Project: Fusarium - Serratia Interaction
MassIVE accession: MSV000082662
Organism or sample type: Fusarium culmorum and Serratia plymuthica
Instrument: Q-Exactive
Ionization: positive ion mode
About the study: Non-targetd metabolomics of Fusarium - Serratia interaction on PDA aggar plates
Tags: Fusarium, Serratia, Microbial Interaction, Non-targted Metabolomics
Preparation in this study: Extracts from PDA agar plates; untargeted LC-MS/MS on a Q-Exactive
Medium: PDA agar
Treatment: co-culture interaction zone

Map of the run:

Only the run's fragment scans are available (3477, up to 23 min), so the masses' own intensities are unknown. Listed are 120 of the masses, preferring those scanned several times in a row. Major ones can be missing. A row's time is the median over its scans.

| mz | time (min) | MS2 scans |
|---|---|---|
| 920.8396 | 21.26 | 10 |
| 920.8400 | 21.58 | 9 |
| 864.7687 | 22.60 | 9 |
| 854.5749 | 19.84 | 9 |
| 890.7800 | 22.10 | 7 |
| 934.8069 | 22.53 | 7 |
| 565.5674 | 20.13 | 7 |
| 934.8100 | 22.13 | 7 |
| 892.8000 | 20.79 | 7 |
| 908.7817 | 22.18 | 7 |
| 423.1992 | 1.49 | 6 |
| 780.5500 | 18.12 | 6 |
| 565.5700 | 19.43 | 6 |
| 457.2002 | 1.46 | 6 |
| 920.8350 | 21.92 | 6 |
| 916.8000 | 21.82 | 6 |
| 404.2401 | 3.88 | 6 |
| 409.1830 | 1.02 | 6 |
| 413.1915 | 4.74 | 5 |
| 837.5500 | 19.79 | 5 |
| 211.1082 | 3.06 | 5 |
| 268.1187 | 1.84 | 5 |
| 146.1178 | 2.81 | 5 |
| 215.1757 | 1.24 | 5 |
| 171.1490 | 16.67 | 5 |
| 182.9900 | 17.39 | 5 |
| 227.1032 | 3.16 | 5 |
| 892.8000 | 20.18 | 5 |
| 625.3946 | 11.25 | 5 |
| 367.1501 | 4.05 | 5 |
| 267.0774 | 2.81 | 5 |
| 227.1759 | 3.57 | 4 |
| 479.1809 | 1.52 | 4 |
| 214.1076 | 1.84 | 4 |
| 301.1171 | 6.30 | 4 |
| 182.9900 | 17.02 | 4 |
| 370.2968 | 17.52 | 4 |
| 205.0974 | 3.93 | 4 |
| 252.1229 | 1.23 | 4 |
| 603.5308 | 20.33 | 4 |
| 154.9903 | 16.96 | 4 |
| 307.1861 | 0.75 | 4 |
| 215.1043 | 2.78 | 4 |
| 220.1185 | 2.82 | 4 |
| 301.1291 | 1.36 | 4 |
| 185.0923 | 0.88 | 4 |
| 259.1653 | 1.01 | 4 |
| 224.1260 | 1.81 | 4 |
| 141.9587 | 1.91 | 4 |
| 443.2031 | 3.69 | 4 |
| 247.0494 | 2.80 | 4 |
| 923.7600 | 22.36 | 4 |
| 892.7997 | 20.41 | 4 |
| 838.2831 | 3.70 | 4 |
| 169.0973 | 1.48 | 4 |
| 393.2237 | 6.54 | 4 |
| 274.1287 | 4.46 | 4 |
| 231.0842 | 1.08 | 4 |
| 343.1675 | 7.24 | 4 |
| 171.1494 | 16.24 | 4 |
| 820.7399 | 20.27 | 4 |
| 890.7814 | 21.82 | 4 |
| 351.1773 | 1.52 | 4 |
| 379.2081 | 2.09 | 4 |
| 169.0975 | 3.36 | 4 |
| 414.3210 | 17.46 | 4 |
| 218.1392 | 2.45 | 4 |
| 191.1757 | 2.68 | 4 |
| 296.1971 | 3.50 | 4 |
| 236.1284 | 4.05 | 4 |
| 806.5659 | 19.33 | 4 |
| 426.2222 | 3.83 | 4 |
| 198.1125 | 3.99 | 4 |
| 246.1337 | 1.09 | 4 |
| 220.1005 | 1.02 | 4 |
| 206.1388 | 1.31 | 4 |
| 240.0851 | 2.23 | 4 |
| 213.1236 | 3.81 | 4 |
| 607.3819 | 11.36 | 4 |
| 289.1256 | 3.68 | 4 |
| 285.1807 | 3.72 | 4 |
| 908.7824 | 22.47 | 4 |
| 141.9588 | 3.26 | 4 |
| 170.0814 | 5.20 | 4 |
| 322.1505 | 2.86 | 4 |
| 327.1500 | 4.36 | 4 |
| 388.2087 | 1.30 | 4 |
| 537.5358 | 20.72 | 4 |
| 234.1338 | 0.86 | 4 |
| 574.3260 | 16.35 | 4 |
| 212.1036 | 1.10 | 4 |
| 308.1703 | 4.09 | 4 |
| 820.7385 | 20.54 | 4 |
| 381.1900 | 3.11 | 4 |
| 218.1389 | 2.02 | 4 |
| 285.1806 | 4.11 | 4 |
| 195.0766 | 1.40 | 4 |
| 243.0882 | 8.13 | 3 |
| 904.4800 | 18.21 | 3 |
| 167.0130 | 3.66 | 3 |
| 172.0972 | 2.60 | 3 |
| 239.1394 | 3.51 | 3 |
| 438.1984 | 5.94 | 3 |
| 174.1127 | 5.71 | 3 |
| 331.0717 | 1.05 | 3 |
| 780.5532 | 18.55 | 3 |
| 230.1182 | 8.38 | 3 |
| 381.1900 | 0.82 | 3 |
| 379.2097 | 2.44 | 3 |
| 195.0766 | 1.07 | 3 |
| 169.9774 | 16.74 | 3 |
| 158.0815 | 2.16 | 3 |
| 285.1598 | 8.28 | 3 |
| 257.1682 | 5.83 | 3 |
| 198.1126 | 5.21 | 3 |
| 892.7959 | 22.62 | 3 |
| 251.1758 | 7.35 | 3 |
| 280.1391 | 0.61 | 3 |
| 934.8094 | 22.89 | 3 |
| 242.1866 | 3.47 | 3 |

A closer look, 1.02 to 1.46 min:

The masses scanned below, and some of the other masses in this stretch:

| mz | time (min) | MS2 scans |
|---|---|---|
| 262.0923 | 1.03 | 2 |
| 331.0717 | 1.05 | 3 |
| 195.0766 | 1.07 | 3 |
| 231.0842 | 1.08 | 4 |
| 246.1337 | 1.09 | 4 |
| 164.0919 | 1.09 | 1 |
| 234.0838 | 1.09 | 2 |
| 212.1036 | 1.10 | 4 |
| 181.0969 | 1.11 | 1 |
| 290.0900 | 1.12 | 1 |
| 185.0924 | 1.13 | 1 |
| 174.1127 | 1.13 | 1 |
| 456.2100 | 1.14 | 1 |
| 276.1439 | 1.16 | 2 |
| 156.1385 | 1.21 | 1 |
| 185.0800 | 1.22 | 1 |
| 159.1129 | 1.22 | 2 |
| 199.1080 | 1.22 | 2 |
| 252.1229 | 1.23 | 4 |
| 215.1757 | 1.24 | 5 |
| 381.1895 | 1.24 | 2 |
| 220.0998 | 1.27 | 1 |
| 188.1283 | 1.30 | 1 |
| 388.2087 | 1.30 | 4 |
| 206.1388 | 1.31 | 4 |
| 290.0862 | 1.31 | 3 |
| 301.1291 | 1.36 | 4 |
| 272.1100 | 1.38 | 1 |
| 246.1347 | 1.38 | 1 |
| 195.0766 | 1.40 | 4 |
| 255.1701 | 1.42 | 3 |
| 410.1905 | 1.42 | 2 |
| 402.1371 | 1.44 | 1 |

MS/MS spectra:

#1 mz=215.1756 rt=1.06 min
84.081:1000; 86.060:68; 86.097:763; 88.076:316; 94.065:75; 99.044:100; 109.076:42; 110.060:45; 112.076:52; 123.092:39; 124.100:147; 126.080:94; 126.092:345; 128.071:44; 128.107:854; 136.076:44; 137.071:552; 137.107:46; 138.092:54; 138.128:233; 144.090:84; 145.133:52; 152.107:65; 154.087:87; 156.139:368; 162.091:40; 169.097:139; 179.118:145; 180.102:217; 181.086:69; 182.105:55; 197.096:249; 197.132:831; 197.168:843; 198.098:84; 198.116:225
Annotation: Small ions: 156.139 C9H18NO+, 138.128 C9H16N+, 126.092 C7H12NO+, 99.044 C5H7O2+, 88.076 C4H10NO+, 86.097 C5H12N+, 86.060 C4H8NO+, 84.081 C5H10N+. Possible markers: 86.097 (leucine or isoleucine immonium), 84.081 (lysine or pipecolate immonium).

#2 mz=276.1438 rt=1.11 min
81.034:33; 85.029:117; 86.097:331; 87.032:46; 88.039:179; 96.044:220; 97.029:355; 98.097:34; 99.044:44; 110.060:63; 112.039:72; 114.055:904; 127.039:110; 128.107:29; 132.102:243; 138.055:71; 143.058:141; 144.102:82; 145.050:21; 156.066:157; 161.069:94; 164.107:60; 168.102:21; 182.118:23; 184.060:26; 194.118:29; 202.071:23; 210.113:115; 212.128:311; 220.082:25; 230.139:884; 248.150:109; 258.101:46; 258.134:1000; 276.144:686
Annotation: Ion formula C12H22NO6+; adduct and structure open. Estimated probability 1.00. Likely class: Carboxylic acids and derivatives.
Fragment ions:
- 85.029 = C4H5O2+
- 86.097 = C5H12N+
- 88.039 = C3H6NO2+
- 96.044 = C5H6NO+
- 97.029 = C5H5O2+
- 99.044 = C5H7O2+
- 110.060 = C6H8NO+
- 112.039 = C5H6NO2+
- 114.055 = C5H8NO2+
- 127.039 = C6H7O3+
- 132.102 = C6H14NO2+
- 138.055 = C7H8NO2+
- 144.102 = C7H14NO2+
- 156.066 = C7H10NO3+
- 164.107 = C10H14NO+
- 210.113 = C11H16NO3+
- 212.128 = C11H18NO3+
- 230.139 = C11H20NO4+
- 248.150 = C11H22NO5+
- 258.134 = C12H20NO5+
- 276.144 = precursor

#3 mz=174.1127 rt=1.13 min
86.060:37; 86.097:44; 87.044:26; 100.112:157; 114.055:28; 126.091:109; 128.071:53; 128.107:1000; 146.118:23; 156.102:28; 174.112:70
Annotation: Ion formula C8H16NO3+; adduct and structure open. Estimated probability 1.00. Likely class: Carboxylic acids and derivatives.
Fragment ions:
- 86.097 = C5H12N+
- 100.112 = C6H14N+
- 126.091 = C7H12NO+
- 128.071 = C6H10NO2+
- 128.107 = C7H14NO+
- 174.112 = precursor

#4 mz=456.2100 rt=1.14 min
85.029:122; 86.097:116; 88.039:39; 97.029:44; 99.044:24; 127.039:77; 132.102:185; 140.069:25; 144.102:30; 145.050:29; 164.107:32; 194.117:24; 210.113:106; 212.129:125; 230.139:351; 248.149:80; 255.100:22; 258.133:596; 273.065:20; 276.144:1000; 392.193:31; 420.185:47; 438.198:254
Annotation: C18H34NO12+; most likely C18H33NO12 as [M+H]+. No structure assigned. Estimated probability 0.97.
Fragment ions:
- 85.029 = C4H5O2+
- 86.097 = C5H12N+
- 97.029 = C5H5O2+
- 127.039 = C6H7O3+
- 132.102 = C6H14NO2+
- 210.113 = C11H16NO3+
- 212.129 = C11H18NO3+
- 230.139 = C11H20NO4+
- 248.149 = C11H22NO5+
- 258.133 = C12H20NO5+
- 276.144 = C12H22NO6+
- 420.185 = C18H30NO10+
- 438.198 = C18H32NO11+
Candidates for C18H33NO12 [M+H]+, with the chance of each:
- CC(C)CC(NCC1(O)OCC(O)C(OC2OC(CO)C(O)C(O)C2O)C1O)C(=O)O: 0.12
- CC(C)CC(NCC1(O)OC(CO)C(OC2OC(CO)C(O)C(O)C2O)C1O)C(=O)O: 0.12
- not listed: 0.76

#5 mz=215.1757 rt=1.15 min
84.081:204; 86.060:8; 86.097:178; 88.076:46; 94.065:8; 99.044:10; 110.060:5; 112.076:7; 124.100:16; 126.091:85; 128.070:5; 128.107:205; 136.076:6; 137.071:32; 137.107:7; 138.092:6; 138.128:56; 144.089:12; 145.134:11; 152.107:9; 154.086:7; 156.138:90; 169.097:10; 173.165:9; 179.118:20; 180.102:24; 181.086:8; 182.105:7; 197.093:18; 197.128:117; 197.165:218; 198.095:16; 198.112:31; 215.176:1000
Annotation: C11H23N2O2+; most likely C11H22N2O2 as [M+H]+. No structure assigned. Estimated probability 0.98. Likely class: Carboxylic acids and derivatives.
Fragment ions:
- 84.081 = C5H10N+
- 86.097 = C5H12N+
- 88.076 = C4H10NO+
- 99.044 = C5H7O2+
- 126.091 = C7H12NO+
- 128.107 = C7H14NO+
- 138.128 = C9H16N+
- 145.134 = C7H17N2O+
- 156.138 = C9H18NO+
- 173.165 = C9H21N2O+
- 197.165 = C11H21N2O+
- 215.176 = precursor
Candidates for C11H22N2O2 [M+H]+, with the chance of each:
- CCCC(=O)NCCCCCNC(C)=O (in silico): 0.09
- CC(=O)NCCCCCNC(C)C(C)=O (in silico): 0.03
- not listed: 0.88

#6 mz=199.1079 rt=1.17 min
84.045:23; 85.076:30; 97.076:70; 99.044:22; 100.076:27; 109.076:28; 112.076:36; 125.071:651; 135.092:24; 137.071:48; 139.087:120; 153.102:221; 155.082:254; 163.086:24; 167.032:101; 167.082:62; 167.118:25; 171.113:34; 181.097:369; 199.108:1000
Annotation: Ion formula C9H15N2O3+; adduct and structure open. Estimated probability 0.98.
Fragment ions:
- 85.076 = C4H9N2+
- 97.076 = C5H9N2+
- 100.076 = C5H10NO+
- 109.076 = C6H9N2+
- 112.076 = C6H10NO+
- 125.071 = C6H9N2O+
- 137.071 = C7H9N2O+
- 139.087 = C7H11N2O+
- 153.102 = C8H13N2O+
- 155.082 = C7H11N2O2+
- 167.082 = C8H11N2O2+
- 171.113 = C8H15N2O2+
- 181.097 = C9H13N2O2+
- 199.108 = precursor

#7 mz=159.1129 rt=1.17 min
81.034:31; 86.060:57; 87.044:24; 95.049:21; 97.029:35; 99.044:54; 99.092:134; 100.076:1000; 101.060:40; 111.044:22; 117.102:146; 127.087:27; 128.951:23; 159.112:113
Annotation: Tentatively N-(3-acetamidopropyl)acetamide, CC(=O)NCCCNC(C)=O (C7H14N2O2, [M+H]+). Estimated probability 0.70. Likely class: Carboxylic acids and derivatives.
Fragment ions:
- 86.060 = C4H8NO+
- 99.044 = C5H7O2+
- 99.092 = C5H11N2+
- 100.076 = C5H10NO+
- 117.102 = C5H13N2O+
- 159.112 = precursor
Candidates for C7H14N2O2 [M+H]+, with the chance of each:
- N-(3-acetamidopropyl)acetamide, CC(=O)NCCCNC(C)=O: 0.70
- not listed: 0.30

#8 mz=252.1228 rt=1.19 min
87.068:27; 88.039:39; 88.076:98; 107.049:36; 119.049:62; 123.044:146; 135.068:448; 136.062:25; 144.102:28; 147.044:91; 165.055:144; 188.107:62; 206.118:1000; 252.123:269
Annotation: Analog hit: a known compound | CC(CO)NC(Cc1ccc(O)cc1)C(=O)O | [M+H]+ | delta +12.0000 | +C. That gives C13H17NO4 ([M+H]+). Treat the relationship as a lead only.
Fragment ions:
- 88.076 = C4H10NO+
- 119.049 = C8H7O+
- 123.044 = C7H7O2+
- 135.068 = C8H9NO+•
- 147.044 = C9H7O2+
- 165.055 = C9H9O3+
- 188.107 = C12H14NO+
- 206.118 = C12H16NO2+
- 252.123 = precursor

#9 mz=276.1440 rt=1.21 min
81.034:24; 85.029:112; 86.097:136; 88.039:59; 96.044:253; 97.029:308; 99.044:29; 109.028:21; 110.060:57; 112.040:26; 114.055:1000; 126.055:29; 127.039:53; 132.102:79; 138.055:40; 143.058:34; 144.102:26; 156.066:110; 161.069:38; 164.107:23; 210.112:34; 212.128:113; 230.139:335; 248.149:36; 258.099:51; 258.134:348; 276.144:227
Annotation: Ion formula C12H22NO6+; adduct and structure open. Estimated probability 1.00. Likely class: Carboxylic acids and derivatives.
Fragment ions:
- 85.029 = C4H5O2+
- 86.097 = C5H12N+
- 88.039 = C3H6NO2+
- 96.044 = C5H6NO+
- 97.029 = C5H5O2+
- 110.060 = C6H8NO+
- 114.055 = C5H8NO2+
- 127.039 = C6H7O3+
- 132.102 = C6H14NO2+
- 138.055 = C7H8NO2+
- 156.066 = C7H10NO3+
- 212.128 = C11H18NO3+
- 230.139 = C11H20NO4+
- 258.134 = C12H20NO5+
- 276.144 = precursor

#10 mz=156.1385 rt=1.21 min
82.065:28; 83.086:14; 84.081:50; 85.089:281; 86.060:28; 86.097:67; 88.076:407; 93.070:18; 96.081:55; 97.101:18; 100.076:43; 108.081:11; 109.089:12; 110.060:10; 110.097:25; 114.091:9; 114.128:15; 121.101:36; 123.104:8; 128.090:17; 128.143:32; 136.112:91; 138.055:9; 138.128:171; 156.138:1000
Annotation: Ion formula C9H18NO+; adduct and structure open. Estimated probability 0.99.
Fragment ions:
- 82.065 = C5H8N+
- 84.081 = C5H10N+
- 86.060 = C4H8NO+
- 86.097 = C5H12N+
- 88.076 = C4H10NO+
- 93.070 = C7H9+
- 96.081 = C6H10N+
- 97.101 = C7H13+
- 100.076 = C5H10NO+
- 110.097 = C7H12N+
- 121.101 = C9H13+
- 128.143 = C8H18N+
- 138.128 = C9H16N+
- 156.138 = precursor

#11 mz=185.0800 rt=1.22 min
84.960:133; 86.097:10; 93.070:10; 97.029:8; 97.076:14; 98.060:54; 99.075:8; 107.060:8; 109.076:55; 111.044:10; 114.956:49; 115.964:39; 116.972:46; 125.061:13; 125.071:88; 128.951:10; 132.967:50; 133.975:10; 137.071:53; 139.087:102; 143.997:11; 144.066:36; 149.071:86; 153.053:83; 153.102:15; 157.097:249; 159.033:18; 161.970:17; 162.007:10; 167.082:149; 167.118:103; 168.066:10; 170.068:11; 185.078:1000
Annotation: Small ions: 144.066 C6H10NO3+, 109.076 C6H9N2+.

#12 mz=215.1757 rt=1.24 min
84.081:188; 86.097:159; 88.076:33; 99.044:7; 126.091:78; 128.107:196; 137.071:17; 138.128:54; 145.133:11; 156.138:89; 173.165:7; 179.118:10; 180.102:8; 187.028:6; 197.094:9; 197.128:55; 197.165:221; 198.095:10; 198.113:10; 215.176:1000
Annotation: C11H23N2O2+; most likely C11H22N2O2 as [M+H]+. No structure assigned. Estimated probability 0.99. Likely class: Carboxylic acids and derivatives.
Fragment ions:
- 84.081 = C5H10N+
- 86.097 = C5H12N+
- 88.076 = C4H10NO+
- 126.091 = C7H12NO+
- 128.107 = C7H14NO+
- 138.128 = C9H16N+
- 145.133 = C7H17N2O+
- 156.138 = C9H18NO+
- 197.165 = C11H21N2O+
- 215.176 = precursor
Candidates for C11H22N2O2 [M+H]+, with the chance of each:
- CCCC(=O)NCCCCCNC(C)=O (in silico): 0.09
- CC(=O)NCCCCCNC(C)C(C)=O (in silico): 0.03
- not listed: 0.88

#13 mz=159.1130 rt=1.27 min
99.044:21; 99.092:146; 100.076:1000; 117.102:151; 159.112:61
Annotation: [M+H]+ of C7H14N2O2, probably N-(3-acetamidopropyl)acetamide, CC(=O)NCCCNC(C)=O. Estimated probability 0.72. Likely class: Carboxylic acids and derivatives.
Fragment ions:
- 99.092 = C5H11N2+
- 100.076 = C5H10NO+ from *CCCNC(C)=O
- 117.102 = C5H13N2O+
- 159.112 = precursor
Candidates for C7H14N2O2 [M+H]+, with the chance of each:
- N-(3-acetamidopropyl)acetamide, CC(=O)NCCCNC(C)=O: 0.72
- not listed: 0.28

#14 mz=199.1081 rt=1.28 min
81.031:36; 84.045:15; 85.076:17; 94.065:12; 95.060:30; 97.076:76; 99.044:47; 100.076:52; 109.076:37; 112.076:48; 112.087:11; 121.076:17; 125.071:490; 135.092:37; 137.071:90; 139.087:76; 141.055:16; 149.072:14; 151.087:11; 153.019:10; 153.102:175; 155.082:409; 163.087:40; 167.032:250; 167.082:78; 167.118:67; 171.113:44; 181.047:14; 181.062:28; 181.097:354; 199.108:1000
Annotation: Ion formula C9H15N2O3+; adduct and structure open. Estimated probability 0.98.
Fragment ions:
- 95.060 = C5H7N2+
- 97.076 = C5H9N2+
- 99.044 = C5H7O2+
- 100.076 = C5H10NO+
- 109.076 = C6H9N2+
- 112.076 = C6H10NO+
- 125.071 = C6H9N2O+
- 135.092 = C8H11N2+
- 137.071 = C7H9N2O+
- 139.087 = C7H11N2O+
- 153.102 = C8H13N2O+
- 155.082 = C7H11N2O2+
- 163.087 = C9H11N2O+
- 167.082 = C8H11N2O2+
- 171.113 = C8H15N2O2+
- 181.097 = C9H13N2O2+
- 199.108 = precursor

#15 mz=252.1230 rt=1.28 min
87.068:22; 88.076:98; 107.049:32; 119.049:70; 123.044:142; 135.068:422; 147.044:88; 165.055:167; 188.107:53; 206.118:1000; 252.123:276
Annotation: C13H18NO4+; most likely C13H17NO4 as [M+H]+. No structure assigned. Estimated probability 0.99. Likely class: Carboxylic acids and derivatives.
Fragment ions:
- 88.076 = C4H10NO+
- 119.049 = C8H7O+
- 123.044 = C7H7O2+
- 135.068 = C8H9NO+•
- 147.044 = C9H7O2+
- 165.055 = C9H9O3+
- 188.107 = C12H14NO+
- 206.118 = C12H16NO2+
- 252.123 = precursor
Candidates for C13H17NO4 [M+H]+, with the chance of each:
- CC(=O)C(C)NC(Cc1ccc(O)cc1)C(=O)O (in silico): 0.17
- CC(C)(C=O)NC(Cc1ccc(O)cc1)C(=O)O (in silico): 0.03
- not listed: 0.80

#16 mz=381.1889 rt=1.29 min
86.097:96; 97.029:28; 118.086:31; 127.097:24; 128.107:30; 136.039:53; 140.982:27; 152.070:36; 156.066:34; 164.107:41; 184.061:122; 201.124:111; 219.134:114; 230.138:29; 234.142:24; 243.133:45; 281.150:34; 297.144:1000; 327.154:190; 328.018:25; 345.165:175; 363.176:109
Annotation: Ion formula probably C18H30NaO7+. This spectrum alone may not be enough to confirm it.

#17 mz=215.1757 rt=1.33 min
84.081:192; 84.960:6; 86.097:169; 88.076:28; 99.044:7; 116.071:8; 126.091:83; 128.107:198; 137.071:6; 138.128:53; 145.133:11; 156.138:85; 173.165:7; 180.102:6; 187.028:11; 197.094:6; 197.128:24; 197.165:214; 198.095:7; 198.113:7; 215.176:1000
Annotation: C11H23N2O2+; most likely C11H22N2O2 as [M+H]+. No structure assigned. Estimated probability 0.99. Likely class: Carboxylic acids and derivatives.
Fragment ions:
- 84.081 = C5H10N+
- 86.097 = C5H12N+
- 88.076 = C4H10NO+
- 126.091 = C7H12NO+
- 128.107 = C7H14NO+
- 138.128 = C9H16N+
- 145.133 = C7H17N2O+
- 156.138 = C9H18NO+
- 197.165 = C11H21N2O+
- 215.176 = precursor
Candidates for C11H22N2O2 [M+H]+, with the chance of each:
- CCCC(=O)NCCCCCNC(C)=O (in silico): 0.09
- CC(=O)NCCCCCNC(C)C(C)=O (in silico): 0.03
- not listed: 0.88

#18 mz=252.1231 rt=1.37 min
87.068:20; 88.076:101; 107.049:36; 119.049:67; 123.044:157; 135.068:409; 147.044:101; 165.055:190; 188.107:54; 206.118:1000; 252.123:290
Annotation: Level 3: related to the [M+H]+ ion of a known compound, CC(CO)NC(Cc1ccc(O)cc1)C(=O)O, with +C (+12.0000 Da). Likely C13H17NO4, observed as [M+H]+. The scaffold is a hypothesis.
Fragment ions:
- 88.076 = C4H10NO+
- 119.049 = C8H7O+
- 123.044 = C7H7O2+
- 135.068 = C8H9NO+•
- 147.044 = C9H7O2+
- 165.055 = C9H9O3+
- 188.107 = C12H14NO+
- 206.118 = C12H16NO2+
- 252.123 = precursor

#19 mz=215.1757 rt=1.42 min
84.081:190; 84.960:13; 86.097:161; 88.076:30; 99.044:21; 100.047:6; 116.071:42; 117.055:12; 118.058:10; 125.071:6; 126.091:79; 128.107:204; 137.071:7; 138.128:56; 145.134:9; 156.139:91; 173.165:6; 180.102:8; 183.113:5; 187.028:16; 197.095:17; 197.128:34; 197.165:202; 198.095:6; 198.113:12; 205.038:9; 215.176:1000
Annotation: C11H23N2O2+; most likely C11H22N2O2 as [M+H]+. No structure assigned. Estimated probability 0.99. Likely class: Carboxylic acids and derivatives.
Fragment ions:
- 84.081 = C5H10N+
- 86.097 = C5H12N+
- 88.076 = C4H10NO+
- 99.044 = C5H7O2+
- 116.071 = C5H10NO2+
- 126.091 = C7H12NO+
- 128.107 = C7H14NO+
- 138.128 = C9H16N+
- 145.134 = C7H17N2O+
- 156.139 = C9H18NO+
- 197.165 = C11H21N2O+
- 215.176 = precursor
Candidates for C11H22N2O2 [M+H]+, with the chance of each:
- CCCC(=O)NCCCCCNC(C)=O (in silico): 0.09
- CC(=O)NCCCCCNC(C)C(C)=O (in silico): 0.03
- not listed: 0.88

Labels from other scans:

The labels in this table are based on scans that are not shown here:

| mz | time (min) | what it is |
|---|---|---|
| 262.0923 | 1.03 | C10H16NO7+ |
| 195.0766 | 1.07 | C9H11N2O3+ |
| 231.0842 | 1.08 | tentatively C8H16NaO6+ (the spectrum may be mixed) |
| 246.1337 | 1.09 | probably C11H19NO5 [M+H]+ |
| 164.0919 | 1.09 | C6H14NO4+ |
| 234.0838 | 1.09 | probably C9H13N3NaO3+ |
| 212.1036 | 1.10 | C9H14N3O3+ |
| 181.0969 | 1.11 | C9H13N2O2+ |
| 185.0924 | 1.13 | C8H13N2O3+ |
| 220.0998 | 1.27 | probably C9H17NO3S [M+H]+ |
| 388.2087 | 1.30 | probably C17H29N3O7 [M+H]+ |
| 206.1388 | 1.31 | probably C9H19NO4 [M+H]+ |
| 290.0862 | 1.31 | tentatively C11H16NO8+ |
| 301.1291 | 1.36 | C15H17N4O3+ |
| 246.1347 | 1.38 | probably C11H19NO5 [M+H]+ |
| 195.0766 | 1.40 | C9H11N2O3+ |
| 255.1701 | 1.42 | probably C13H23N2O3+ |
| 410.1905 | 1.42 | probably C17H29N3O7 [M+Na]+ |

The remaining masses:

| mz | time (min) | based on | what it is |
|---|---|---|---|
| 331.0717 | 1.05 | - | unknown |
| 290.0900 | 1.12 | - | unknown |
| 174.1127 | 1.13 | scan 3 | C8H16NO3+ |
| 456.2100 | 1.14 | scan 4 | probably C18H33NO12 [M+H]+ |
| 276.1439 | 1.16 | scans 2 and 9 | C12H22NO6+ |
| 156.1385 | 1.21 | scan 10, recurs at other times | C9H18NO+ (perhaps background, or a peak's tail) |
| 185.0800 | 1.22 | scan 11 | unknown |
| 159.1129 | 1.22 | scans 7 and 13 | likely N-(3-acetamidopropyl)acetamide, C7H14N2O2 [M+H]+ |
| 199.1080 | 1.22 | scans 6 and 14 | C9H15N2O3+ |
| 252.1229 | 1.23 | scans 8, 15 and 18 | probably C13H17NO4 [M+H]+ |
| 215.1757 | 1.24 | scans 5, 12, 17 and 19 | probably C11H22N2O2 [M+H]+ |
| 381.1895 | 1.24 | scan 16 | tentatively C18H30NaO7+ |
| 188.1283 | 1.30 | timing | probably [M+H-H2O]+ of the molecule that gives 206.1388 (C9H19NO4) |
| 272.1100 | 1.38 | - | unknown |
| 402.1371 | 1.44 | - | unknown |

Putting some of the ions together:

- At 1.31 min, 2 masses probably come from one molecule, C9H19NO4: 206.1388 [M+H]+ and 188.1283 [M+H-H2O]+.